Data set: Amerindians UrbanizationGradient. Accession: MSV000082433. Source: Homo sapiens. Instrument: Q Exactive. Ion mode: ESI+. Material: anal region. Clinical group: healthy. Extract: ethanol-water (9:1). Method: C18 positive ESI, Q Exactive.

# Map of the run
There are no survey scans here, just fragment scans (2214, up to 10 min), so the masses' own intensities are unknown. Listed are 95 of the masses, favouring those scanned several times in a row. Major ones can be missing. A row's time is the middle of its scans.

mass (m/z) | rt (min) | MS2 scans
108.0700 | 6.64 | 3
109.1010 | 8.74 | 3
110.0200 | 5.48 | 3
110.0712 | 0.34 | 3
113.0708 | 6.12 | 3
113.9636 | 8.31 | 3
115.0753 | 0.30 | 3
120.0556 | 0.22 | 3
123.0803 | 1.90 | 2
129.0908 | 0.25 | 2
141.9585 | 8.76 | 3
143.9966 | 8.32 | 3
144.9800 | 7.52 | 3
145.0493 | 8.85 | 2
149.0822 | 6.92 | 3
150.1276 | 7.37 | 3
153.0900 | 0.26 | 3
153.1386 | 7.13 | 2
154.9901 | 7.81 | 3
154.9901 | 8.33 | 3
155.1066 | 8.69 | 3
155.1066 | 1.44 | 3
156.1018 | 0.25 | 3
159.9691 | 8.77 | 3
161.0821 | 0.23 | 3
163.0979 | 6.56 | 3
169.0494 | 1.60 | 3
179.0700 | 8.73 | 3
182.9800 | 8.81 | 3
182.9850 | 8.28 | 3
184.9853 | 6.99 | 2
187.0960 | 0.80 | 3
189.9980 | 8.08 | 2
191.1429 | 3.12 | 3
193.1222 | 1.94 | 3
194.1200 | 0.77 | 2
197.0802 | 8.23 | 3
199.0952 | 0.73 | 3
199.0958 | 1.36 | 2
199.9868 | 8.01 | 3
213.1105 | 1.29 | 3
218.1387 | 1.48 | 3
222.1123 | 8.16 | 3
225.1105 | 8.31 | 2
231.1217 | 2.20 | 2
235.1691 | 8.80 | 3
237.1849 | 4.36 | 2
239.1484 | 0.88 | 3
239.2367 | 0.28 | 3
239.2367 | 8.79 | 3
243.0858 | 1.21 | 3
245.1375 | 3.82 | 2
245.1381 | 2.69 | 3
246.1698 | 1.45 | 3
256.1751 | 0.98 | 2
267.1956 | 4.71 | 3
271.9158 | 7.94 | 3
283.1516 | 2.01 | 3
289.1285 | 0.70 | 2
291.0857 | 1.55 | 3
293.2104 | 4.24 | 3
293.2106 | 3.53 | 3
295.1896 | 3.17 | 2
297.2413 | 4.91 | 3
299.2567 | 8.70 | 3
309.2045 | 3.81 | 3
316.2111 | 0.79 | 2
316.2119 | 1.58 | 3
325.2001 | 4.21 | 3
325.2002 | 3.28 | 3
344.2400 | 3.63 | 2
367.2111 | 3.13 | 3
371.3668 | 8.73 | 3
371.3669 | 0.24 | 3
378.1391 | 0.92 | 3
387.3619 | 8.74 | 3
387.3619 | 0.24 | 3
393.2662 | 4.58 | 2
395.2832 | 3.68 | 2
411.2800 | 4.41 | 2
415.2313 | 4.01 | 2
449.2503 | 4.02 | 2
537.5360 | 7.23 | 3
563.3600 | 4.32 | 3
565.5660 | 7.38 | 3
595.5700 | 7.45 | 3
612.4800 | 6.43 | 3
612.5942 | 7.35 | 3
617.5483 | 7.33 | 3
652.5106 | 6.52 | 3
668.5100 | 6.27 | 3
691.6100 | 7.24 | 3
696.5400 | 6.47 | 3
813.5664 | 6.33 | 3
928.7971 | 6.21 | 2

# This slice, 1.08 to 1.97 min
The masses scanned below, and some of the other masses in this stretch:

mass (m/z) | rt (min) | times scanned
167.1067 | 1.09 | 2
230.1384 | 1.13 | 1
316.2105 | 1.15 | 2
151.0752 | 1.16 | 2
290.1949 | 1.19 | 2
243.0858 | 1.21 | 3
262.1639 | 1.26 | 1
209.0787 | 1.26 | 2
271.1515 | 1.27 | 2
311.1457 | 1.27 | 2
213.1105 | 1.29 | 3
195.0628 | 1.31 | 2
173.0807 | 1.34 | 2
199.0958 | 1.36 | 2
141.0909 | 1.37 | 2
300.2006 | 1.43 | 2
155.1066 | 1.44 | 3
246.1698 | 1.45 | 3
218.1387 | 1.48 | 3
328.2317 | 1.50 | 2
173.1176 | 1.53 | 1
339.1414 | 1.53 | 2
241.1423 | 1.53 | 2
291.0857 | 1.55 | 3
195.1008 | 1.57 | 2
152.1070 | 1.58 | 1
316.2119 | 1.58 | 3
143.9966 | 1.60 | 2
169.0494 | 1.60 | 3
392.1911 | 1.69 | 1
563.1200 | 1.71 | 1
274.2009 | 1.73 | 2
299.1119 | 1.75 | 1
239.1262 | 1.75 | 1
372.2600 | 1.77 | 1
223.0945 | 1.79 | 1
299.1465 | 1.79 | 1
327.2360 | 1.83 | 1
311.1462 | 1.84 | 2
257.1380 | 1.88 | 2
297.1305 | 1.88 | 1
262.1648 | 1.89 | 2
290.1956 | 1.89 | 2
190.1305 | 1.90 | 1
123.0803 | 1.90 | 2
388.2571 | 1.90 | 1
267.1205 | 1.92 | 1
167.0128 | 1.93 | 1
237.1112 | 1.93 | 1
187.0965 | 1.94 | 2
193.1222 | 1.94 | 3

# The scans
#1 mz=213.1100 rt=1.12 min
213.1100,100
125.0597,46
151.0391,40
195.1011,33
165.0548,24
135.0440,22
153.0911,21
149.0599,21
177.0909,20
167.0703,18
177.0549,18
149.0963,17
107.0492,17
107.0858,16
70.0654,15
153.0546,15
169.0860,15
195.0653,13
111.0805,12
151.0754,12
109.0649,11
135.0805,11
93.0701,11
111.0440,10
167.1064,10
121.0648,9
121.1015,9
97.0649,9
Fragments with one fitting formula: 70.0654 C4H8N+.

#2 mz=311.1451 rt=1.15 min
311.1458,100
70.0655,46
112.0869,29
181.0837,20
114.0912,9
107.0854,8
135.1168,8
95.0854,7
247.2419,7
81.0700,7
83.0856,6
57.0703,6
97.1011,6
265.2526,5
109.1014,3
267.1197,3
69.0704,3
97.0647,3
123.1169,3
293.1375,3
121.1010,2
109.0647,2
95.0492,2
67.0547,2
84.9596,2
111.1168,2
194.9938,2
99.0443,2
Fragments with one fitting formula: 135.1168 C10H15+, 123.1169 C9H15+, 109.1014 C8H13+, 107.0854 C8H11+, 97.1011 C7H13+, 95.0854 C7H11+, 83.0856 C6H11+, 81.0700 C6H9+, 70.0655 C4H8N+, 69.0704 C5H9+, 57.0703 C4H9+.

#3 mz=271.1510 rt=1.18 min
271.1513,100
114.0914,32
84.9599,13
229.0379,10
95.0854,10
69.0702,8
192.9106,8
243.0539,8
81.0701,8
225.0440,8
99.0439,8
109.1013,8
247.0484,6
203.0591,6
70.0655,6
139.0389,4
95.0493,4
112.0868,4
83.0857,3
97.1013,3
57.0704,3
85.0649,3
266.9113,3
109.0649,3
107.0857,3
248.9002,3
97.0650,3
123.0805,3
Fragments with one fitting formula: 112.0868 C5H10N3+, 109.1013 C8H13+, 107.0857 C8H11+, 97.1013 C7H13+, 95.0854 C7H11+, 83.0857 C6H11+, 81.0701 C6H9+, 70.0655 C4H8N+, 69.0702 C5H9+, 57.0704 C4H9+.

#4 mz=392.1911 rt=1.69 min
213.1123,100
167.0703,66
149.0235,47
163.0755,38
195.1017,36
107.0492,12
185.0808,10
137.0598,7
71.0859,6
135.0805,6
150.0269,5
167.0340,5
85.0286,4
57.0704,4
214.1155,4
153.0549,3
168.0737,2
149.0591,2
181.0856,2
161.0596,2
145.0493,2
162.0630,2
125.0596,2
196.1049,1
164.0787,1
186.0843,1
[M+NH4]+ of C17H26O9; a weak lead is Dihydrosyringin, COc1cc(CCCO)cc(OC)c1OC1OC(CO)C(O)C(O)C1O or something close to it. Confidence 0.62.
Assigned peaks:
- 57.0704 C4H9+
- 71.0859 C5H11+
- 85.0286 C4H5O2+
- 107.0492 C7H7O+
- 137.0598 C8H9O2+
- 149.0235 C8H5O3+
- 163.0755 C10H11O2+
- 167.0340 C8H7O4+
- 167.0703 C9H11O3+
- 185.0808 C9H13O4+
- 195.1017 C11H15O3+
- 213.1123 C11H17O4+

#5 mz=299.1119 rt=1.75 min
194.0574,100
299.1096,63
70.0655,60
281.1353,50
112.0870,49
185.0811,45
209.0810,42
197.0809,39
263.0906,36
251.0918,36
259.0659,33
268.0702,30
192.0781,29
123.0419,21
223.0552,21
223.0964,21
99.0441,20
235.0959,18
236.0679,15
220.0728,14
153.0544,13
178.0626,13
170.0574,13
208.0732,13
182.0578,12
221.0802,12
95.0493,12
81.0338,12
Precursor loses CH5N to 268.0702, 2 H2O to 263.0906, CH2O2 + H2O to 235.0959, C6H10O4 to 153.0544. Fragments with one fitting formula: 95.0493 C6H7O+, 81.0338 C5H5O+, 70.0655 C4H8N+.

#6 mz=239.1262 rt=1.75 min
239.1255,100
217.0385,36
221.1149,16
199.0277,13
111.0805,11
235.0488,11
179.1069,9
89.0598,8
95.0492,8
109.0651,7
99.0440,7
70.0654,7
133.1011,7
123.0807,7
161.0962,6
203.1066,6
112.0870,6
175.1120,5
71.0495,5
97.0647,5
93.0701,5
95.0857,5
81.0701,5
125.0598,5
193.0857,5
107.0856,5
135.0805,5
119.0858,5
Precursor loses H2O to 221.1149, C2H6O to 193.0857. Fragments with one fitting formula: 119.0858 C9H11+, 109.0651 C7H9O+, 107.0856 C8H11+, 95.0857 C7H11+, 93.0701 C7H9+, 89.0598 C4H9O2+, 81.0701 C6H9+, 71.0495 C4H7O+, 70.0654 C4H8N+.

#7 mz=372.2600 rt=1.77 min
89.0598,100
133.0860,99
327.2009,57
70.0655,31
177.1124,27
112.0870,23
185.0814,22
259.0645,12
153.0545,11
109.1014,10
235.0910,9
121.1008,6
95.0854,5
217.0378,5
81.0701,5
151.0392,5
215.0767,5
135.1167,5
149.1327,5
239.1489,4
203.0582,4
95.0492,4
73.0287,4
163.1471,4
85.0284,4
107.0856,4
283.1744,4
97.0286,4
Ion formula probably C16H38NO8+. Confidence 0.87. Likely class: Organooxygen compounds.
Assigned peaks:
- 81.0701 C6H9+
- 89.0598 C4H9O2+
- 95.0492 C6H7O+
- 95.0854 C7H11+
- 109.1014 C8H13+
- 135.1167 C10H15+
- 149.1327 C11H17+
- 151.0392 C8H7O3+
- 153.0545 C8H9O3+
- 177.1124 C8H17O4+
- 185.0814 C9H13O4+
- 215.0767 C6H15O8+
- 239.1489 C10H23O6+
- 327.2009 C14H31O8+

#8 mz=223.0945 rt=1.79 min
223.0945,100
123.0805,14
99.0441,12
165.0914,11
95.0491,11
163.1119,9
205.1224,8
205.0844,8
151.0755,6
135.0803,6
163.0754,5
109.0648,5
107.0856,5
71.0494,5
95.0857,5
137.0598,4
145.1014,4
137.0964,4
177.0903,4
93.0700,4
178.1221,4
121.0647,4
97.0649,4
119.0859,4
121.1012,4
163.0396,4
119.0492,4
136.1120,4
Ion C10H16NaO4+, likely [M+Na]+ of C10H16O4; structure open. Confidence 0.79.
Assigned peaks:
- 71.0494 C4H7O+
- 93.0700 C7H9+
- 95.0491 C6H7O+
- 95.0857 C7H11+
- 97.0649 C6H9O+
- 99.0441 C5H7O2+
- 107.0856 C8H11+
- 109.0648 C7H9O+
- 119.0492 C8H7O+
- 119.0859 C9H11+
- 121.0647 C8H9O+
- 137.0598 C8H9O2+
- 137.0964 C9H13O+
- 151.0755 C9H11O2+
- 163.0754 C10H11O2+
- 165.0914 C10H13O2+
- 205.0844 C10H14NaO3+
- 223.0945 C10H16NaO4+ precursor

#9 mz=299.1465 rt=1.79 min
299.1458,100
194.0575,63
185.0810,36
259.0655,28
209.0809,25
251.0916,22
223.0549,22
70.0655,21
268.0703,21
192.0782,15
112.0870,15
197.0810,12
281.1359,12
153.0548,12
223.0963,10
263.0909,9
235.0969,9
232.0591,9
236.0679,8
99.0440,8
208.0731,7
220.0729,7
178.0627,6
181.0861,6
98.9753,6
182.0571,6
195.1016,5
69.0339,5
Precursor loses H2O to 281.1359. Fragments with one fitting formula: 70.0655 C4H8N+, 69.0339 C4H5O+.

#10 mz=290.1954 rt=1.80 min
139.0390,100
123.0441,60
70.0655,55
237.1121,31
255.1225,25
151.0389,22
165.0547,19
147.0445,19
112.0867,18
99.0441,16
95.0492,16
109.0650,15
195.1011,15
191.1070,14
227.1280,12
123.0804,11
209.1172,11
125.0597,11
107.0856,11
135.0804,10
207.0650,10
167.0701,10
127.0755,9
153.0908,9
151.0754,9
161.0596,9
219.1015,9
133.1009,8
Ion C14H28NO5+, likely [M+H]+ of C14H27NO5; structure open. A better scan would help confirm this. Confidence 0.72.
Assigned peaks:
- 70.0655 C4H8N+
- 95.0492 C6H7O+
- 99.0441 C5H7O2+
- 107.0856 C8H11+
- 109.0650 C7H9O+
- 123.0441 C7H7O2+
- 125.0597 C7H9O2+
- 127.0755 C7H11O2+
- 139.0390 C7H7O3+
- 147.0445 C9H7O2+
- 151.0389 C8H7O3+
- 151.0754 C9H11O2+
- 153.0908 C9H13O2+
- 191.1070 C12H15O2+
- 195.1011 C11H15O3+
- 209.1172 C12H17O3+
- 227.1280 C12H19O4+

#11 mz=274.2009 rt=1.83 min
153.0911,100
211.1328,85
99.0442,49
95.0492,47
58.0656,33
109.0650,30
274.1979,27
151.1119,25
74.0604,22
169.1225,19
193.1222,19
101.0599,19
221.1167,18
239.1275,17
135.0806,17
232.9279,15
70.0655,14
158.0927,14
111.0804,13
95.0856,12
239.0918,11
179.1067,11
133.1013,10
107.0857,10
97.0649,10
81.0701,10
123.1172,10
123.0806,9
Composition C14H28NO4+; not identified further. A better scan would help confirm this. Confidence 0.94.
Assigned peaks:
- 81.0701 C6H9+
- 95.0492 C6H7O+
- 95.0856 C7H11+
- 97.0649 C6H9O+
- 99.0442 C5H7O2+
- 101.0599 C5H9O2+
- 107.0857 C8H11+
- 109.0650 C7H9O+
- 111.0804 C7H11O+
- 123.1172 C9H15+
- 169.1225 C10H17O2+
- 179.1067 C11H15O2+
- 193.1222 C12H17O2+
- 211.1328 C12H19O3+

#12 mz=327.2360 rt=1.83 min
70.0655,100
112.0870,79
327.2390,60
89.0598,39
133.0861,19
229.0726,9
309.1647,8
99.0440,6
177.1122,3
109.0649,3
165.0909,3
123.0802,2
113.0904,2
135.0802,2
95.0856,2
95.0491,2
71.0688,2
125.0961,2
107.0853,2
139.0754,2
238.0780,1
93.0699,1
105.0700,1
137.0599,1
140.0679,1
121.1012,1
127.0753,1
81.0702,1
Fragments with one fitting formula: 89.0598 C4H9O2+, 70.0655 C4H8N+.

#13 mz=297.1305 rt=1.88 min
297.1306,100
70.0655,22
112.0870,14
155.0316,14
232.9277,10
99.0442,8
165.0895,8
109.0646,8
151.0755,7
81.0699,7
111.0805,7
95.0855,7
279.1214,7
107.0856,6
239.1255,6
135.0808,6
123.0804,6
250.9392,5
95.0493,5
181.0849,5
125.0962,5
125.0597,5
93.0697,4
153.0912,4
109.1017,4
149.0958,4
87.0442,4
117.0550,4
Precursor loses H2O to 279.1214, C5H8O4 to 165.0895. Fragments with one fitting formula: 117.0550 C5H9O3+, 109.1017 C8H13+, 107.0856 C8H11+, 99.0442 C5H7O2+, 95.0855 C7H11+, 95.0493 C6H7O+, 93.0697 C7H9+, 87.0442 C4H7O2+, 81.0699 C6H9+, 70.0655 C4H8N+.

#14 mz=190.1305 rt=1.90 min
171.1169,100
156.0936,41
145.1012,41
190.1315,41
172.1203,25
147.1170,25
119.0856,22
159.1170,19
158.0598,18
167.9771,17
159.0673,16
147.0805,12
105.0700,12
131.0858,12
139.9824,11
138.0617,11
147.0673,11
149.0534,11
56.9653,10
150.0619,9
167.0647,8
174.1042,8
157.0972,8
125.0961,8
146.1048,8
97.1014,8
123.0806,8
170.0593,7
Composition C13H17O+; not identified further. What was isolated is the M+1 isotope of that ion. Confidence 0.95.

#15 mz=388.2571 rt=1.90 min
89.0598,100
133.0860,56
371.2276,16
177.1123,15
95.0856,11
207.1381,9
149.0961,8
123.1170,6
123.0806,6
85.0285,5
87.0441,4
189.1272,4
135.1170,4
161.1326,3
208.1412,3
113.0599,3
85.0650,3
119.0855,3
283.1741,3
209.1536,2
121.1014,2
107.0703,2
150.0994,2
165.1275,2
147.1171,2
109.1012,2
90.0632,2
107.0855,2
Fragments with one fitting formula: 123.1170 C9H15+, 95.0856 C7H11+, 89.0598 C4H9O2+, 85.0285 C4H5O2+. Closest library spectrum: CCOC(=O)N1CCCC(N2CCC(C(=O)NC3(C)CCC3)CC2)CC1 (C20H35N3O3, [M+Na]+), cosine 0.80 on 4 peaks; too weak to name it.

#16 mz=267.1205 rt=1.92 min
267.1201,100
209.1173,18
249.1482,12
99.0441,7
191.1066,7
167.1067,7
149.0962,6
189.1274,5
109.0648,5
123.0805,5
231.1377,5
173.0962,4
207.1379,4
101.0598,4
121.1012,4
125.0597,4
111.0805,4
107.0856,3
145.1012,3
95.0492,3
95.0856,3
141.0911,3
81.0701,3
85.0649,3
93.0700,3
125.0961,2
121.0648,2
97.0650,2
Ion C12H20NaO5+, likely [M+Na]+ of C12H20O5; structure open. Confidence 0.87.
Assigned peaks:
- 81.0701 C6H9+
- 85.0649 C5H9O+
- 93.0700 C7H9+
- 95.0492 C6H7O+
- 95.0856 C7H11+
- 97.0650 C6H9O+
- 99.0441 C5H7O2+
- 101.0598 C5H9O2+
- 107.0856 C8H11+
- 109.0648 C7H9O+
- 111.0805 C7H11O+
- 121.0648 C8H9O+
- 125.0597 C7H9O2+
- 141.0911 C8H13O2+
- 145.1012 C11H13+
- 167.1067 C10H15O2+
- 173.0962 C12H13O+
- 191.1066 C12H15O2+
- 209.1173 C12H17O3+
- 267.1201 C12H20NaO5+ precursor

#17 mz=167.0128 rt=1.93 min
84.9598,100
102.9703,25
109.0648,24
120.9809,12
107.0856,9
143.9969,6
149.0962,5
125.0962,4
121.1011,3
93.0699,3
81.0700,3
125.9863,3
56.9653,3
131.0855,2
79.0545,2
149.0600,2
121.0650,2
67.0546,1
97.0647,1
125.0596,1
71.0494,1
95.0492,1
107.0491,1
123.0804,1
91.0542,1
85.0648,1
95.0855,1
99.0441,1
Reads as calcium adduct ion (CaC5H7N2O2+). Confidence 0.54.

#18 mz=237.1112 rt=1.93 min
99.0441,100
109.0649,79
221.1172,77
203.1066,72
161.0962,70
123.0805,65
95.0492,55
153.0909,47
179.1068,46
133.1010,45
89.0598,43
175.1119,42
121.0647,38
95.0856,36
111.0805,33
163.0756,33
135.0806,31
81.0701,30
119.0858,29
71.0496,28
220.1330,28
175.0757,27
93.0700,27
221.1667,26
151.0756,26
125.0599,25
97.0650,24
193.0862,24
Fragments with one fitting formula: 125.0599 C7H9O2+, 119.0858 C9H11+, 97.0650 C6H9O+, 95.0856 C7H11+, 93.0700 C7H9+, 89.0598 C4H9O2+, 81.0701 C6H9+, 71.0496 C4H7O+.

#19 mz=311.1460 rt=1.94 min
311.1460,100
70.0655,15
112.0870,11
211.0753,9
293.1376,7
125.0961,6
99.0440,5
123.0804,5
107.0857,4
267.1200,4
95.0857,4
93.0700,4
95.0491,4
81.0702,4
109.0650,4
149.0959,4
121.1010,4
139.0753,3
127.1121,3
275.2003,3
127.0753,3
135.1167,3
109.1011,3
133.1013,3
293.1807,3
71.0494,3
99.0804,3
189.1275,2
Fragments with one fitting formula: 135.1167 C10H15+, 127.1121 C8H15O+, 109.1011 C8H13+, 109.0650 C7H9O+, 107.0857 C8H11+, 95.0857 C7H11+, 93.0700 C7H9+, 81.0702 C6H9+, 71.0494 C4H7O+, 70.0655 C4H8N+.

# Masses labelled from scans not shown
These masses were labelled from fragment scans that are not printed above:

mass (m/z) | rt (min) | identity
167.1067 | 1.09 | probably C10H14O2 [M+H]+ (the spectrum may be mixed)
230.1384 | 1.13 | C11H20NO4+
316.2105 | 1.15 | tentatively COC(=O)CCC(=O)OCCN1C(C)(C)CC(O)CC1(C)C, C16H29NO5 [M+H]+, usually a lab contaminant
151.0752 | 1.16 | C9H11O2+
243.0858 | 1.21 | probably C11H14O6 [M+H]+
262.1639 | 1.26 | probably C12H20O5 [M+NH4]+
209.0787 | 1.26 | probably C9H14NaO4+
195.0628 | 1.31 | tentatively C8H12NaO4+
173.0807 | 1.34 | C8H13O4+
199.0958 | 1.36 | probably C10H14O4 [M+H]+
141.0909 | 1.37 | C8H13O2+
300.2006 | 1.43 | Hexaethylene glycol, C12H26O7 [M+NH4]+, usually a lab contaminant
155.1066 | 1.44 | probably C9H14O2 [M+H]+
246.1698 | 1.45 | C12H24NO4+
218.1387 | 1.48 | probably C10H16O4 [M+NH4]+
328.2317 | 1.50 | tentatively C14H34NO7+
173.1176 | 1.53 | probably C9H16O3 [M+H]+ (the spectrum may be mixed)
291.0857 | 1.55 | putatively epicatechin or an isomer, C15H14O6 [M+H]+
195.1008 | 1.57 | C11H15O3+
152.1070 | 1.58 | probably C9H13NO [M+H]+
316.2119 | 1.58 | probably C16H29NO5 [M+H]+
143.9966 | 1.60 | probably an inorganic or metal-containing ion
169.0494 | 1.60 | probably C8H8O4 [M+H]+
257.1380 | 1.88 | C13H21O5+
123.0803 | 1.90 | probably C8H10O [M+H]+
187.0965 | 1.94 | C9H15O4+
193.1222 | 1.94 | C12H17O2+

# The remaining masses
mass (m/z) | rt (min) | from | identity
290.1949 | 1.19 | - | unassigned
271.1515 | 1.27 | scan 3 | unassigned
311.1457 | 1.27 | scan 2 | unassigned
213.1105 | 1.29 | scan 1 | unassigned
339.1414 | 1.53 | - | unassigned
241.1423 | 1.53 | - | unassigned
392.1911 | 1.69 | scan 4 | tentatively Dihydrosyringin or an isomer, C17H26O9 [M+NH4]+
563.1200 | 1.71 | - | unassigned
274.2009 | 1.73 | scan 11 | probably C14H28NO4+
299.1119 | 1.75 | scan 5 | unassigned
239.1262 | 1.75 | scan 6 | unassigned
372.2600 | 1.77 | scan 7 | tentatively C16H38NO8+
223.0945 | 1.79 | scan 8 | probably C10H16O4 [M+Na]+
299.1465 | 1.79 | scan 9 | unassigned
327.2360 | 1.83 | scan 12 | unassigned
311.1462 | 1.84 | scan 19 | unassigned
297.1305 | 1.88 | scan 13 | unassigned
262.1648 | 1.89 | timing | probably [M+NH4]+ of the molecule that gives 267.1205 (C12H20O5)
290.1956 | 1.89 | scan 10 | probably C14H27NO5 [M+H]+
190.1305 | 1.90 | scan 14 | perhaps an isotope peak of C13H17O+
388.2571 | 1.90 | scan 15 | unassigned
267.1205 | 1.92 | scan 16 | probably C12H20O5 [M+Na]+
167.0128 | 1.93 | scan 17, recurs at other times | probably a calcium adduct ion (perhaps background, or a peak's tail)
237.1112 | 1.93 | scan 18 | unassigned

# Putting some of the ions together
- At 1.92 min, 2 masses probably come from one molecule, C12H20O5: 267.1205 [M+Na]+ and 262.1648 [M+NH4]+.